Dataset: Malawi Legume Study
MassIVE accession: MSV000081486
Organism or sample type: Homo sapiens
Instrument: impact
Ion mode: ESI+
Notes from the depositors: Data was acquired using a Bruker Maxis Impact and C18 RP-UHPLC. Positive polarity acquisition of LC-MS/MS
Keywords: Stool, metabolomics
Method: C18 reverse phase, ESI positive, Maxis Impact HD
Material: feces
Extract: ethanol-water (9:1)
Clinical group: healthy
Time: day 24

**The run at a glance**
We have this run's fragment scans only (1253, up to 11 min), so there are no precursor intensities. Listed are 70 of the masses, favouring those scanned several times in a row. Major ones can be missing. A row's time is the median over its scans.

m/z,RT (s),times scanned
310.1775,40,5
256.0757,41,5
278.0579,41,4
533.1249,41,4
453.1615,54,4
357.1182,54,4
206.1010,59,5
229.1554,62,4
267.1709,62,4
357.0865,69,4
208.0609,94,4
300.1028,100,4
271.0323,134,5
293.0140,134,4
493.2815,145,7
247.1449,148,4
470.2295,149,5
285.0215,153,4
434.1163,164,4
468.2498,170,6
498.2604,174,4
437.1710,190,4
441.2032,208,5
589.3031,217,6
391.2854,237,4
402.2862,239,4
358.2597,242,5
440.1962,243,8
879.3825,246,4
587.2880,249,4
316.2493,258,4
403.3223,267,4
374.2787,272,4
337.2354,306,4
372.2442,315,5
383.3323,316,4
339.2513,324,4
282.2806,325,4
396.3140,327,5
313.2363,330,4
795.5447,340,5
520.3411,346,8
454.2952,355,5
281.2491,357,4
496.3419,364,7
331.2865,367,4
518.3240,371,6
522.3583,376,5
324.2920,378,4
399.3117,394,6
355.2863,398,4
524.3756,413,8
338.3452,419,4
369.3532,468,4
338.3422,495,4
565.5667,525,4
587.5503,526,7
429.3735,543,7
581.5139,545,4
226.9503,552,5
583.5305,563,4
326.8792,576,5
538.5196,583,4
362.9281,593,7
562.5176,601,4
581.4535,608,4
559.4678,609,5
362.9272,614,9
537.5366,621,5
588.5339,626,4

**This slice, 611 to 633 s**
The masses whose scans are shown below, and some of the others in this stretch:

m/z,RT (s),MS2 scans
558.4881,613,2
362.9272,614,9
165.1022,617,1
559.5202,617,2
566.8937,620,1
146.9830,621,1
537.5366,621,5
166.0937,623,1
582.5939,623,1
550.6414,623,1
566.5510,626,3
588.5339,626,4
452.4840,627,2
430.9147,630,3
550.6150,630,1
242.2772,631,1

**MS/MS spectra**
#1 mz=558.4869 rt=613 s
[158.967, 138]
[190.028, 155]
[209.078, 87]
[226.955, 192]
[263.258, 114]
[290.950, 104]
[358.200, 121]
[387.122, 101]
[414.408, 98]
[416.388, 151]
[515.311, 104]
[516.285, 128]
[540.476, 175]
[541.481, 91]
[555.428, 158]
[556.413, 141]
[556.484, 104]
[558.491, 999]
Ion formula probably C36H64NO3+. A better scan would help confirm this.

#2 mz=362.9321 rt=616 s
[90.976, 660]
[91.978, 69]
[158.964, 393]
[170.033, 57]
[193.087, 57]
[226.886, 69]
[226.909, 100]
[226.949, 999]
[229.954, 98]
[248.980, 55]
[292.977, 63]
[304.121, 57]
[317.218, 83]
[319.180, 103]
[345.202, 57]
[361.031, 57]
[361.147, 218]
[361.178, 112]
Reads as inorganic or metal-containing ion. A better scan would help confirm this.

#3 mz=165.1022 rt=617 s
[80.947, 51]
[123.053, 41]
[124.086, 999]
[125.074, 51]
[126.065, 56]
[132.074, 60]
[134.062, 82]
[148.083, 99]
Ion formula probably C9H13N2O+. This ion alone may not settle the call. Some main peaks are unassigned, so the spectrum may be mixed.

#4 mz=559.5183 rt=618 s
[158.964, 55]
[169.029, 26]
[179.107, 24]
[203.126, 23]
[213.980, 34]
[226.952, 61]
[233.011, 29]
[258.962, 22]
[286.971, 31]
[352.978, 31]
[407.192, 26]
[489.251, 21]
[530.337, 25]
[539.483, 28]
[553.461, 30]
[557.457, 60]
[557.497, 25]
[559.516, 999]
Ion formula probably C34H68N2NaO2+. This ion alone may not settle the call.

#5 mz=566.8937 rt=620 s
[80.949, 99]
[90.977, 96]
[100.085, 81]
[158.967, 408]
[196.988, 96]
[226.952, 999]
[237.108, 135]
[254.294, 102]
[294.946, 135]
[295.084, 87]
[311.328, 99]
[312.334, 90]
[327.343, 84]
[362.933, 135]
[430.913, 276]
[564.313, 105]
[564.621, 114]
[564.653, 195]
Reads as inorganic or metal-containing ion. A better scan would help confirm this.

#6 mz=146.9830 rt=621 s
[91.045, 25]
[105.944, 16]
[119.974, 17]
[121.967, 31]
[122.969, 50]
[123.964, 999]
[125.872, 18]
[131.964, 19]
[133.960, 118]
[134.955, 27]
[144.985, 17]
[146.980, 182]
Reads as inorganic or metal-containing ion.

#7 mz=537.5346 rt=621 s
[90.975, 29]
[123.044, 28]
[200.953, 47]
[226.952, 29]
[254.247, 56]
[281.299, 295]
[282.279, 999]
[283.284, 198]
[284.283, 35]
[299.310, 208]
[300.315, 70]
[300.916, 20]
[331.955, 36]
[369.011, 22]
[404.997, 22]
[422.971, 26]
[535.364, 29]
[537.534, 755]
C34H69N2O2+; most likely C34H68N2O2 as [M+H]+. No structure assigned. A better scan would help confirm this.
Annotated peaks:
- 254.247: C16H32NO+
- 282.279: C18H36NO+
- 537.534: C34H69N2O2+ (precursor)
Candidates for C34H68N2O2 [M+H]+, with the chance of each:
- N-[2-(hexadecanoylamino)ethyl]hexadecanamide, CCCCCCCCCCCCCCCC(=O)NCCNC(=O)CCCCCCCCCCCCCCC: 0.31
- 2-hexyl-N-[2-(2-hexyldecanoylamino)ethyl]decanamide, CCCCCCCCC(CCCCCC)C(=O)NCCNC(=O)C(CCCCCC)CCCCCCCC: 0.04
- other: 0.65

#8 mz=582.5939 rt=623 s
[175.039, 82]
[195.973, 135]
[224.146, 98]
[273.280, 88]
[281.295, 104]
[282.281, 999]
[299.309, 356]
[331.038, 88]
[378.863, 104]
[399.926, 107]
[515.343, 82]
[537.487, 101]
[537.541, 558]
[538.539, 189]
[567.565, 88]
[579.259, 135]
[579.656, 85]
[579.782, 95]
[M+NH4]+ of C36H72N2O2; a weak lead is N-[2-(hexadecanoylamino)ethyl]octadecanamide, CCCCCCCCCCCCCCCCCC(=O)NCCNC(=O)CCCCCCCCCCCCCCC or something close to it. A better scan would help confirm this.
Annotated peaks:
- 273.280: C17H37O2+
- 281.295: C18H37N2+
- 282.281: C18H36NO+
- 299.309: C18H39N2O+
- 537.541: C34H69N2O2+ loss of C2H7N

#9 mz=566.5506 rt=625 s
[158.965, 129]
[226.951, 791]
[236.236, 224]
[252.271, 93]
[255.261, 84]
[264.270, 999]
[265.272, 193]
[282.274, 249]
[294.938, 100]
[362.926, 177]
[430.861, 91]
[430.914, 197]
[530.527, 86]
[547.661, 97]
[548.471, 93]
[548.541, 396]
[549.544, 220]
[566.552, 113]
Probably Cer 36:1;O2, C36H71NO3, as [M+H]+.
Annotated peaks:
- 236.236: C16H30N+
- 252.271: C17H34N+
- 264.270: C18H34N+
- 530.527: C36H68NO+ loss of 2 H2O
- 548.541: C36H70NO2+ loss of H2O
- 566.552: C36H72NO3+ (precursor)

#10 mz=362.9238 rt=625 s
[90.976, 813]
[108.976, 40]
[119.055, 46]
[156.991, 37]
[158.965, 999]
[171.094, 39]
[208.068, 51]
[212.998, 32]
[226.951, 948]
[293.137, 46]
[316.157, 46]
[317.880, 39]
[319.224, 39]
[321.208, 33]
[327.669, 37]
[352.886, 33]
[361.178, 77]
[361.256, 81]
Reads as salt cluster ion.

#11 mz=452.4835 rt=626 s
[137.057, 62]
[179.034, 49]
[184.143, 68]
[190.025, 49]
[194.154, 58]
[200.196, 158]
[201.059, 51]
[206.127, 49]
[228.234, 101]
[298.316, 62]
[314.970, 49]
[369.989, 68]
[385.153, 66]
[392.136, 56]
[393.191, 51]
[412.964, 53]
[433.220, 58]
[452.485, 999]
Ion formula probably C30H62NO+. A better scan would help confirm this.

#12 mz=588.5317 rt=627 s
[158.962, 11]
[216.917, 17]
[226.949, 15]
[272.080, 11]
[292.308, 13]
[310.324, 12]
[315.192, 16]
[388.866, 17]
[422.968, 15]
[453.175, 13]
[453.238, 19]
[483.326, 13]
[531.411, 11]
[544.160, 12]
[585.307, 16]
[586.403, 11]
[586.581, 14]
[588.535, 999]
Elutes with scan 9, and the two masses fit one molecule, C36H71NO3, as [M+H]+ there and [M+Na]+ here. From this scan alone: Ion formula probably C38H70NO3+. A better scan would help confirm this.

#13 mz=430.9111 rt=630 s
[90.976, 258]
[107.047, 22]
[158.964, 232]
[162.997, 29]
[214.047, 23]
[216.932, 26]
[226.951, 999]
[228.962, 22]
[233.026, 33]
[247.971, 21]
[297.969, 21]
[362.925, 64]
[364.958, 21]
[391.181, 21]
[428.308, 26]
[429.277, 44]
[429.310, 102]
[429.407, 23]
Reads as salt cluster ion.

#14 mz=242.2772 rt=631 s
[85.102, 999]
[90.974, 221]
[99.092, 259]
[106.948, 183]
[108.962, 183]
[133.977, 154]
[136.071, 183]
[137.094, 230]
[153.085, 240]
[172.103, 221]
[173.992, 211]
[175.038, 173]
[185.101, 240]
No confident match or formula.

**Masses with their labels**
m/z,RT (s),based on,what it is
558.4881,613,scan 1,tentatively C36H64NO3+
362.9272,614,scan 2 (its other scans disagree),probably an inorganic or metal-containing ion
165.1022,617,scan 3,tentatively C9H13N2O+ (the spectrum may be mixed)
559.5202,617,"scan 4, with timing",probably [M+Na]+ of the molecule that gives 537.5366 (C34H68N2O2)
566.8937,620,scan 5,probably an inorganic or metal-containing ion
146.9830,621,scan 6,probably an inorganic or metal-containing ion
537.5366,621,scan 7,probably C34H68N2O2 [M+H]+
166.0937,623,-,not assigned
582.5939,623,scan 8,"tentatively N-[2-(hexadecanoylamino)ethyl]octadecanamide or an isomer, C36H72N2O2 [M+NH4]+, usually a lab contaminant"
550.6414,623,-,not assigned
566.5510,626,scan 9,"likely Cer 36:1;O2, C36H71NO3 [M+H]+"
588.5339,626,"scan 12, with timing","tentatively C38H70NO3+, though it may just be [M+Na]+ of the molecule that gives 566.5510 (likely Cer 36:1;O2)"
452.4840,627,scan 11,tentatively C30H62NO+
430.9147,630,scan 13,probably a salt cluster ion
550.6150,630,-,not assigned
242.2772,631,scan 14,not assigned

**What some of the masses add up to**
- At 621 s, 2 masses probably come from one molecule, C34H68N2O2: 537.5366 [M+H]+ and 559.5202 [M+Na]+.